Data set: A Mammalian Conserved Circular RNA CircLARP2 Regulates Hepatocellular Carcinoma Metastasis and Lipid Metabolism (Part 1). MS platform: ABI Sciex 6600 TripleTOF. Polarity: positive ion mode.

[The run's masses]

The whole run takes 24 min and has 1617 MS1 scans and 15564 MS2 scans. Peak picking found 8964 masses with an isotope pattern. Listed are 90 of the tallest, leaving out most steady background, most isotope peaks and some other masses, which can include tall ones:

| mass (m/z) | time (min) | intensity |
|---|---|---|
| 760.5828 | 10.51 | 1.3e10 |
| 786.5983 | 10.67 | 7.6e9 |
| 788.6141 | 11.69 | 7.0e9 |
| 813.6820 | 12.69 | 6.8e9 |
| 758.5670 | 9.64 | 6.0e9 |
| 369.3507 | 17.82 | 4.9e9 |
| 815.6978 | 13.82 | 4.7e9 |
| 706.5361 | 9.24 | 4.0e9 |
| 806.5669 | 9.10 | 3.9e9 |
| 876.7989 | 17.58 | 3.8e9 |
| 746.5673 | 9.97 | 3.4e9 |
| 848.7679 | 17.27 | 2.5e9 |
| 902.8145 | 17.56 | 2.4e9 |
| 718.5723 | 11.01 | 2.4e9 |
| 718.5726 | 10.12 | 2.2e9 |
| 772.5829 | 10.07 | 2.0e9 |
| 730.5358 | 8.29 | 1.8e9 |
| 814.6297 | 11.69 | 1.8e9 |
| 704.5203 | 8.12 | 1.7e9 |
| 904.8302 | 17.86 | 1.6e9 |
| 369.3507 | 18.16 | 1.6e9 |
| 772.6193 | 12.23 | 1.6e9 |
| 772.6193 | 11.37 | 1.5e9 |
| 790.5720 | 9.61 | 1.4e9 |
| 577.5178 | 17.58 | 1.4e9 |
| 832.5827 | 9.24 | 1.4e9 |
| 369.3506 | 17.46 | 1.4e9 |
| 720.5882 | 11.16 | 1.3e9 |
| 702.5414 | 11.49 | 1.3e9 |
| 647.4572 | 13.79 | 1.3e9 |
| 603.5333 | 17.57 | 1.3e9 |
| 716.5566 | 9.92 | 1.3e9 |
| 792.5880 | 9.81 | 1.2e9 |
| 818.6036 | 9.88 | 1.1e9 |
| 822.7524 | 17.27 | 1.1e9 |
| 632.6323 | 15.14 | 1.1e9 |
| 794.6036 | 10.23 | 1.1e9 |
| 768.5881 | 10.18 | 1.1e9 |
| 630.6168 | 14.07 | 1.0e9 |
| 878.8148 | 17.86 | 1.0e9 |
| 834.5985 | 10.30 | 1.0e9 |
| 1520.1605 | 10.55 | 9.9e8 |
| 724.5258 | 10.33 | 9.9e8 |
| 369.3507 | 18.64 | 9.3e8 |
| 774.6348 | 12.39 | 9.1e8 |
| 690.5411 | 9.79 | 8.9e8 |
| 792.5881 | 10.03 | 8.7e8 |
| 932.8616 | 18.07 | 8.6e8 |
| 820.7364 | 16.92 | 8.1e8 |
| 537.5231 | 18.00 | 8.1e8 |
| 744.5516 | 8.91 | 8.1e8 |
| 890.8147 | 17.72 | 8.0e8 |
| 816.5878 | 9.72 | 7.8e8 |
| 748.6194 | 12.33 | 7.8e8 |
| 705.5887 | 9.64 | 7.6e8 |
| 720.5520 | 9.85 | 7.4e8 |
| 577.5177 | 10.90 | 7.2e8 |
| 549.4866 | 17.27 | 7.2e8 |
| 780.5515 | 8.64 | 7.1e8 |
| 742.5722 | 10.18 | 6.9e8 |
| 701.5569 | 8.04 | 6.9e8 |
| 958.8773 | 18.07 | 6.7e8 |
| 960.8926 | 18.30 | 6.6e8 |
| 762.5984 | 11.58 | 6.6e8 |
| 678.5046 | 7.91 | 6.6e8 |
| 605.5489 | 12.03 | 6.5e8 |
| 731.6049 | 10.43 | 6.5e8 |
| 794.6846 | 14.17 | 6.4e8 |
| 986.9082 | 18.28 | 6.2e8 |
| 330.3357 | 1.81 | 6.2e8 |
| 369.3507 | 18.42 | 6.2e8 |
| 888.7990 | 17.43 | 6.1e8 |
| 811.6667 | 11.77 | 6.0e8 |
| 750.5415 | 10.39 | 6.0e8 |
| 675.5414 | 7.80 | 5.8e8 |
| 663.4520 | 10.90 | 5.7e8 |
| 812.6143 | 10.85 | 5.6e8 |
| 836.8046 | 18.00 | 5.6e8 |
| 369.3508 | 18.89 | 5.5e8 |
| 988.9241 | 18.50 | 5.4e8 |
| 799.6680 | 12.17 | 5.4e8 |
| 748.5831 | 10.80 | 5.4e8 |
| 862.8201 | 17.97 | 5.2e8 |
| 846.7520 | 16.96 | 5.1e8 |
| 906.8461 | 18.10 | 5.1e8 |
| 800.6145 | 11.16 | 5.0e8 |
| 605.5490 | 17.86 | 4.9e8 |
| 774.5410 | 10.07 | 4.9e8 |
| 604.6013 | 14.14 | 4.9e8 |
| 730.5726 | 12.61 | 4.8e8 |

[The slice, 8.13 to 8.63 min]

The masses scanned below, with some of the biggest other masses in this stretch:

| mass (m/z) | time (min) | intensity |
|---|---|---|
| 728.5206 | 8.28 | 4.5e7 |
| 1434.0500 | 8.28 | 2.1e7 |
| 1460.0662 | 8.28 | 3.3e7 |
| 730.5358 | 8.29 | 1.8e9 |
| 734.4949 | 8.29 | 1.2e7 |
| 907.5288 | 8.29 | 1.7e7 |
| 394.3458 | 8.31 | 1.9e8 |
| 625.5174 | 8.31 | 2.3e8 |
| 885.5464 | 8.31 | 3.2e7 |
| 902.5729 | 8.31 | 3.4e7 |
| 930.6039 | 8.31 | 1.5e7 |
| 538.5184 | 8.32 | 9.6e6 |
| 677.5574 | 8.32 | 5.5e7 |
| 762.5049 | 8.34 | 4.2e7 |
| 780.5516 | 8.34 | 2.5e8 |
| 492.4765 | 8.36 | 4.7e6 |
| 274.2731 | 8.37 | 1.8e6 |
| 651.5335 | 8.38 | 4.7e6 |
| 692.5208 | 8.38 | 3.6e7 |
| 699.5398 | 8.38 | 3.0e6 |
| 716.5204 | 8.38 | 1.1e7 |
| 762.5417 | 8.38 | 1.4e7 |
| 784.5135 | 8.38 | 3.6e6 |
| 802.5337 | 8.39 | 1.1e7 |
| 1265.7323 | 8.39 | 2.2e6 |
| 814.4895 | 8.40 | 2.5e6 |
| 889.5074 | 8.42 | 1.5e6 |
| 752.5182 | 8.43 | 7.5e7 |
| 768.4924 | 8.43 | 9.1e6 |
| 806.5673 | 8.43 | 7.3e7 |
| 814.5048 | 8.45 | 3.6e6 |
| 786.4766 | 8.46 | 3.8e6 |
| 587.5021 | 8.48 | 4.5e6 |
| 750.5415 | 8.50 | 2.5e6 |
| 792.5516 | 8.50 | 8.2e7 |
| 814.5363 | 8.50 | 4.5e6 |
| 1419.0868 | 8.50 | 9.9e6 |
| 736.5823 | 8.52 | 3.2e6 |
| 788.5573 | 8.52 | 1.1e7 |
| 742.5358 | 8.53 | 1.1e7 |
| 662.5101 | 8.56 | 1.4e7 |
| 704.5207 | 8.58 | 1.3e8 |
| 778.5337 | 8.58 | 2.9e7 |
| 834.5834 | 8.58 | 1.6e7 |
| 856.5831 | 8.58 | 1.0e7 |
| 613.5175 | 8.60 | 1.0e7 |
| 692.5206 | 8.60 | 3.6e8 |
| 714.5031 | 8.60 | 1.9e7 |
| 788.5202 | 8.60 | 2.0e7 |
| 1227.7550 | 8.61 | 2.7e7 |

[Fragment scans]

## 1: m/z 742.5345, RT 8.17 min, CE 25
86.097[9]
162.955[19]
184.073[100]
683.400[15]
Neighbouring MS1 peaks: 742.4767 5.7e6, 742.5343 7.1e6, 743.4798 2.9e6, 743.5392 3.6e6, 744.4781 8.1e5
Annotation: Composition C41H77NO8P+; not identified further. (p = 1.00).
Annotated peaks: 86.097 C5H12N+ | 184.073 C5H15NO4P+

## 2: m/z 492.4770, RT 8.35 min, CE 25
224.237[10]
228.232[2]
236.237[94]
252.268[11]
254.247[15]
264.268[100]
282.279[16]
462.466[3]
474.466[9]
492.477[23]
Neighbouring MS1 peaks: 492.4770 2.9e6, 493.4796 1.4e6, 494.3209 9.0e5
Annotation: Composition C32H62NO2+; not identified further. (p = 1.00). Likely class: Sphingolipids.
Annotated peaks: 224.237 C15H30N+ | 236.237 C16H30N+ | 252.268 C17H34N+ | 254.247 C16H32NO+ | 264.268 C18H34N+ | 282.279 C18H36NO+ | 474.466 C32H60NO+ (H2O lost) | 492.477 C32H62NO2+ (precursor)

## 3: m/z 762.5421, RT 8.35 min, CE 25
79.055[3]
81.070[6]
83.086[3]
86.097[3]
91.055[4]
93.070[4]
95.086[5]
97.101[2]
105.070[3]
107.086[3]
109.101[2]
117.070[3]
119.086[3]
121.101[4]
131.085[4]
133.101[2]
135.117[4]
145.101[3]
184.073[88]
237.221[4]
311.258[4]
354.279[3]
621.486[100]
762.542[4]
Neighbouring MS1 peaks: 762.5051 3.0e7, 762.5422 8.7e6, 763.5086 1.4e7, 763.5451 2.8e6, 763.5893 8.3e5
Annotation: Tentative composition C44H77NO7P+. Another ion of the same compound would help confirm this. (p = 0.72) The spectrum may be mixed.
Annotated peaks: 81.070 C6H9+ | 93.070 C7H9+ | 95.086 C7H11+ | 121.101 C9H13+ | 184.073 C5H15NO4P+ | 311.258 C19H35O3+ | 762.542 C44H77NO7P+ (precursor)

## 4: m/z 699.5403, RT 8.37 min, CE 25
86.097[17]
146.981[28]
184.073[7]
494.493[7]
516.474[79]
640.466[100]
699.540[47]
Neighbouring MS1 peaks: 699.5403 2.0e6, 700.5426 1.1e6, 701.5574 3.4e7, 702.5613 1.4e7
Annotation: Composition C37H77N2NaO6P+; not identified further. (p = 0.96).
Annotated peaks: 86.097 C5H12N+ | 146.981 C2H5NaO4P+ | 494.493 C32H64NO2+ | 516.474 C32H63NNaO2+ | 699.540 C37H77N2NaO6P+ (precursor)

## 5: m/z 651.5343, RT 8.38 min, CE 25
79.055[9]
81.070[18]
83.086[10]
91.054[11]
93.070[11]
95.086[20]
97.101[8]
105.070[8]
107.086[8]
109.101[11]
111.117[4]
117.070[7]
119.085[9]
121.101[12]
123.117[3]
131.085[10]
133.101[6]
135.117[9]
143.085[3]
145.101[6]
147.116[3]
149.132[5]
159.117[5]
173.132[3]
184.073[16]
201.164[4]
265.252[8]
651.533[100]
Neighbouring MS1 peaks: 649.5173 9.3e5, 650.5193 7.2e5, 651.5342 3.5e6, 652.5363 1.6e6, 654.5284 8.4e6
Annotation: Ranked ion formulas (unconfirmed): C43H71O4+, score 0.66. Under C43H71O4+: peaks explained: 265.252 C18H33O+, 201.164 C15H21+, 173.132 C13H17+, 159.117 C12H15+, 149.132 C11H17+, 147.116 C11H15+, 145.101 C11H13+, 143.085 C11H11+, 135.117 C10H15+, 133.101 C10H13+, 131.085 C10H11+, 123.117 C9H15+, 121.101 C9H13+, 119.085 C9H11+, 117.070 C9H9+, 111.117 C8H15+, 109.101 C8H13+, 107.086 C8H11+, 105.070 C8H9+, 97.101 C7H13+, 95.086 C7H11+, 93.070 C7H9+, 91.054 C7H7+, 83.086 C6H11+, 81.070 C6H9+, 79.055 C6H7+.

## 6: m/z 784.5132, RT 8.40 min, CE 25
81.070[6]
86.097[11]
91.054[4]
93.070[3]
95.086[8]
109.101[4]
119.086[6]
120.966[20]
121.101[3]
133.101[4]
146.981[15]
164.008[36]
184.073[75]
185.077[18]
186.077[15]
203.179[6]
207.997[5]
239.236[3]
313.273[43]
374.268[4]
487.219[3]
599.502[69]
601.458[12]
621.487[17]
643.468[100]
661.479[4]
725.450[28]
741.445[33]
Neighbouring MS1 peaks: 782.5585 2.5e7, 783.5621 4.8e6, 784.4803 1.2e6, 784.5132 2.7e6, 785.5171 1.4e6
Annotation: Composition C42H75NO10P+; not identified further.

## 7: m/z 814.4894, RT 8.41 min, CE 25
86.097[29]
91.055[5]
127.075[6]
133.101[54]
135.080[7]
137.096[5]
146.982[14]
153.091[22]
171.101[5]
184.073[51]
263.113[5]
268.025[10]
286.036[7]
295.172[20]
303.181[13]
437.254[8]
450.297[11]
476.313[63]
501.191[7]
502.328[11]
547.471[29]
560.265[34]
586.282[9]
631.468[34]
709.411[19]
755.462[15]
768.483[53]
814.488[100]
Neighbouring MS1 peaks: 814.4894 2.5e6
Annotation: Low-mass fragments fit 137.096 C9H13O+, 135.080 C9H11O+, 133.101 C10H13+, 127.075 C7H11O2+, 91.055 C7H7+, 86.097 C5H12N+.

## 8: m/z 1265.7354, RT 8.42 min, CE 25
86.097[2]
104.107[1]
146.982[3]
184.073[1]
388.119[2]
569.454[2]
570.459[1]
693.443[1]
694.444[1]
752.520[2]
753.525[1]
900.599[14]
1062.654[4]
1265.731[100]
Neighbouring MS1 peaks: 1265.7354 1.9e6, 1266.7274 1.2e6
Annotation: Tentative composition C60H110N2NaO24+. Another ion of the same compound would help confirm this.

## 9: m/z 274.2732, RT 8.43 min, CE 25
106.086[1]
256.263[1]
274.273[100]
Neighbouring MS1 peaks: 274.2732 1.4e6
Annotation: Composition C16H36NO2+; not identified further. A better scan would help confirm this. (p = 0.98).
Annotated peaks: 106.086 C4H12NO2+ | 256.263 C16H34NO+ (H2O lost) | 274.273 C16H36NO2+ (precursor)

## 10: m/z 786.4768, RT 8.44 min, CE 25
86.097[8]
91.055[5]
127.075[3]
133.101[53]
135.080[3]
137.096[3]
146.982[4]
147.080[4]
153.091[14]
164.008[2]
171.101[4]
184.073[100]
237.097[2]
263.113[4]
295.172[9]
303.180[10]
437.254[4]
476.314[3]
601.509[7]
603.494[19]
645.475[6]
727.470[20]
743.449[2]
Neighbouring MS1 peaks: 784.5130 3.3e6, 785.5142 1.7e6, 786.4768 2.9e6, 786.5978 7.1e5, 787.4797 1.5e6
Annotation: Low-mass fragments fit 133.101 C10H13+, 91.055 C7H7+, 86.097 C5H12N+.

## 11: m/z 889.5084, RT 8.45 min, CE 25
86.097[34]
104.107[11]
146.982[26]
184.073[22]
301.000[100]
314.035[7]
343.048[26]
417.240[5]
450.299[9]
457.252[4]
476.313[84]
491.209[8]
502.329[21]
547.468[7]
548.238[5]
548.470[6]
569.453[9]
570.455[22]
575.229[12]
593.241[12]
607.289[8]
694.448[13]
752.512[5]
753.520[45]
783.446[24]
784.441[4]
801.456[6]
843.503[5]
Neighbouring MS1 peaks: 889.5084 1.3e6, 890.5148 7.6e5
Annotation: Low-mass fragments fit 104.107 C5H14NO+, 86.097 C5H12N+.

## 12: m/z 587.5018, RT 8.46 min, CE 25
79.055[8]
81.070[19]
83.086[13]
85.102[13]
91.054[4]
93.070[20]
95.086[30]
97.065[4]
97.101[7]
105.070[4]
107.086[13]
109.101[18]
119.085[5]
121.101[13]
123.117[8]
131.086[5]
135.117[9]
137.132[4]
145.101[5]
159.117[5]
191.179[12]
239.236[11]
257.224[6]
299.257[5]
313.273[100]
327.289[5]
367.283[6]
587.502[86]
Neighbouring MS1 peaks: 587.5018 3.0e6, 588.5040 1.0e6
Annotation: Tentative composition C38H67O4+. (p = 0.78).
Annotated peaks: 79.055 C6H7+ | 81.070 C6H9+ | 83.086 C6H11+ | 85.102 C6H13+ | 93.070 C7H9+ | 95.086 C7H11+ | 97.065 C6H9O+ | 97.101 C7H13+ | 107.086 C8H11+ | 109.101 C8H13+ | 119.085 C9H11+ | 121.101 C9H13+ | 123.117 C9H15+ | 131.086 C10H11+ | 135.117 C10H15+ | 137.132 C10H17+ | 145.101 C11H13+ | 159.117 C12H15+ | 191.179 C14H23+ | 239.236 C16H31O+ | 313.273 C19H37O3+ | 327.289 C20H39O3+ | 587.502 C38H67O4+ (precursor)

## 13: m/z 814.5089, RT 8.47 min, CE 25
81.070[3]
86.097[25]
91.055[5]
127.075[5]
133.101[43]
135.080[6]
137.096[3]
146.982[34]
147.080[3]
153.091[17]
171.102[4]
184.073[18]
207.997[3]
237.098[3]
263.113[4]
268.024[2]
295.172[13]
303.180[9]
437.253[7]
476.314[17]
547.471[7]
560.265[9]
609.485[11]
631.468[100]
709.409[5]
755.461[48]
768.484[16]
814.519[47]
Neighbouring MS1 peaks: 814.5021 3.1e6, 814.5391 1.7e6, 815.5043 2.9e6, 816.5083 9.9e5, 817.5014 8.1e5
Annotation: Low-mass fragments fit 135.080 C9H11O+, 133.101 C10H13+, 91.055 C7H7+, 86.097 C5H12N+.

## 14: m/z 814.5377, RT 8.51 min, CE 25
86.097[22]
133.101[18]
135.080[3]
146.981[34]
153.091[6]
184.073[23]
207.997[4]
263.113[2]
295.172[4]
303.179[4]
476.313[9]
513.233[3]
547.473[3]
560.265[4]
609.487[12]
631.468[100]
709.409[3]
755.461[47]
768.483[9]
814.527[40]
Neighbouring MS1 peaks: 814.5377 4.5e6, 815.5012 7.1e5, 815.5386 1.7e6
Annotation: Tentative composition C45H78NNaO8P+.
Annotated peaks: 86.097 C5H12N+ | 133.101 C10H13+ | 146.981 C2H5NaO4P+ | 153.091 C9H13O2+ | 207.997 C3H8NNaO6P+ | 631.468 C33H69NaO7P+ | 755.461 C42H69NaO8P+ (C3H9N lost) | 814.527 C45H78NNaO8P+ (precursor)

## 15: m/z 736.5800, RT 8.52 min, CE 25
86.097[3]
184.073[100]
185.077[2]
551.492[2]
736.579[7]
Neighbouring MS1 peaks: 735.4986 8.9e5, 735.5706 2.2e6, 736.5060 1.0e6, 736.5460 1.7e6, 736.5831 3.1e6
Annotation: A weak lead: PC O-32:0;O, C40H82NO8P, [M+H]+. (p = 0.82).
Annotated peaks: 184.073 C5H15NO4P+ | 736.579 C40H83NO8P+ (precursor)

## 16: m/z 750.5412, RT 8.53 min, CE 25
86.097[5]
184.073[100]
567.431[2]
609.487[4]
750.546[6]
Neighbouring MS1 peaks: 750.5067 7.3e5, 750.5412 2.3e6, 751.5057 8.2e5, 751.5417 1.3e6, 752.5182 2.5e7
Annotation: Tentative composition C43H77NO7P+. (p = 0.82). Likely class: Glycerophospholipids.
Annotated peaks: 86.097 C5H12N+ | 184.073 C5H15NO4P+ | 750.546 C43H77NO7P+ (precursor)

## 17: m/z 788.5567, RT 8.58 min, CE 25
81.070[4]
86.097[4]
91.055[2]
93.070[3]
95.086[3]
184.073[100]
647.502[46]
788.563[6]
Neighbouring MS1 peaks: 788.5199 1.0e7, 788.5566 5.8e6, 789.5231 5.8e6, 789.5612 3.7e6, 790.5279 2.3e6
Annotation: Tentative composition C46H79NO7P+. (p = 0.60) The spectrum may be mixed.
Annotated peaks: 86.097 C5H12N+ | 184.073 C5H15NO4P+ | 788.563 C46H79NO7P+ (precursor)

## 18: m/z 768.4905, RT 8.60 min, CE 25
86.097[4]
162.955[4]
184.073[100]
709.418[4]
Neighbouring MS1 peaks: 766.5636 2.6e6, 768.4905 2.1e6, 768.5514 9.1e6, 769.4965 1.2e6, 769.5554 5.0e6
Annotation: Tentative composition C40H76KNO8P+. Another ion of the same compound would help confirm this. (p = 0.50) The spectrum may be mixed.
Annotated peaks: 86.097 C5H12N+ | 162.955 C2H5KO4P+

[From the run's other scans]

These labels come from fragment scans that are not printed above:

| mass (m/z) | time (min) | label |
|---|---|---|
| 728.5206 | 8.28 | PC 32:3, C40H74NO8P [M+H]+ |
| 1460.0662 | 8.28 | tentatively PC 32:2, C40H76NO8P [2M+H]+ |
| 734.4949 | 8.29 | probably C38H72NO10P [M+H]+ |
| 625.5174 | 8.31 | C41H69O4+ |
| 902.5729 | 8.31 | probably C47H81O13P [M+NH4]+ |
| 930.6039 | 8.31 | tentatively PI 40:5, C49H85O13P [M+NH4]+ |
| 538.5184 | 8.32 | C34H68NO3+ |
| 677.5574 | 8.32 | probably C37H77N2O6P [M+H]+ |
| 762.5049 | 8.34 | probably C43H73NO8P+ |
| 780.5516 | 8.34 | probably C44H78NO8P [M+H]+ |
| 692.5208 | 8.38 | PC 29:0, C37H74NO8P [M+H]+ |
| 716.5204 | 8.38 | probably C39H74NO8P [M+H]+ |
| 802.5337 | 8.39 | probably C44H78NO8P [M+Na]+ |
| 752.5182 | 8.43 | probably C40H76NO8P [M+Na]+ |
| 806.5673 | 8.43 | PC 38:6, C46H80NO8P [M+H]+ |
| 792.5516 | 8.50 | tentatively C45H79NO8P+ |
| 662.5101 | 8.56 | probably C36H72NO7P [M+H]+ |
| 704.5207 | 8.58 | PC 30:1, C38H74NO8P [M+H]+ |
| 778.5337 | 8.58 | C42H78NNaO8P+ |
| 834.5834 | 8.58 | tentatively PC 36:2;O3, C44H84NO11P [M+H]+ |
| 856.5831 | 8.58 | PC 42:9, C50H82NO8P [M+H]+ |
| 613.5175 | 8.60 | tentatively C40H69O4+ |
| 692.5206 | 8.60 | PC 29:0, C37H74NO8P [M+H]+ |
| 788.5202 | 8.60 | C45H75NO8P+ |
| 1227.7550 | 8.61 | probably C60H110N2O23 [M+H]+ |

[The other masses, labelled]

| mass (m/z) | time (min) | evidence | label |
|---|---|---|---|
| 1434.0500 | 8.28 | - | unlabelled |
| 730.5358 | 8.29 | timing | probably [M+H]+ of the molecule that gives 1460.0662 (tentatively PC 32:2) |
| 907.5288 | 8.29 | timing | probably [M+Na]+ of the molecule that gives 902.5729 (C47H81O13P) |
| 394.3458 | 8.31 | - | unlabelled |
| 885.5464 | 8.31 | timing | probably [M+H]+ of the molecule that gives 902.5729 (C47H81O13P) |
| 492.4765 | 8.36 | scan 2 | C32H62NO2+ |
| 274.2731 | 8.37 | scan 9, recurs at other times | probably C16H36NO2+ (perhaps background, or a peak's tail) |
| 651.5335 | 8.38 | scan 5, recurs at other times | unlabelled (perhaps background, or a peak's tail) |
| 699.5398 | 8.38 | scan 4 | C37H77N2NaO6P+ |
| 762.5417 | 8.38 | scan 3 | tentatively C44H77NO7P+ (the spectrum may be mixed) |
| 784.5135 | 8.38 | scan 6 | probably C42H75NO10P+ |
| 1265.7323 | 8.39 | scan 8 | tentatively C60H110N2NaO24+ |
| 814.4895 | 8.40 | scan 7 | unlabelled |
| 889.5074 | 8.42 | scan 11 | unlabelled |
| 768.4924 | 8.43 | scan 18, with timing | probably [M+K]+ of the molecule that gives 752.5182 (C40H76NO8P) |
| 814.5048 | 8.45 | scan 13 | unlabelled |
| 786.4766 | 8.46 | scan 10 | unlabelled |
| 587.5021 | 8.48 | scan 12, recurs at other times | tentatively C38H67O4+ (perhaps background, or a peak's tail) |
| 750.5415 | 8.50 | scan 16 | tentatively C43H77NO7P+ |
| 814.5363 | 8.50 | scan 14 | tentatively C45H78NNaO8P+ |
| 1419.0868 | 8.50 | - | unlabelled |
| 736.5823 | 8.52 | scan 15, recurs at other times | tentatively PC O-32:0;O, C40H82NO8P [M+H]+ (perhaps background, or a peak's tail) |
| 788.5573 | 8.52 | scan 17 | tentatively C46H79NO7P+ (the spectrum may be mixed) |
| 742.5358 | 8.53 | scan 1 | C41H77NO8P+ |
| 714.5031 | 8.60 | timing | probably [M+Na]+ of the molecule that gives 692.5206 (PC 29:0) |

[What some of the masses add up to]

- At 8.28 min, 2 masses probably come from one molecule, tentatively PC 32:2 (C40H76NO8P): 1460.0662 [2M+H]+ and 730.5358 [M+H]+.
- At 8.31 min, 3 masses probably come from one molecule, C47H81O13P: 902.5729 [M+NH4]+, 885.5464 [M+H]+ and 907.5288 [M+Na]+.
- At 8.43 min, 2 masses probably come from one molecule, C40H76NO8P: 752.5182 [M+Na]+ and 768.4924 [M+K]+.
- At 8.60 min, 2 masses probably come from one molecule, PC 29:0 (C37H74NO8P): 692.5206 [M+H]+ and 714.5031 [M+Na]+.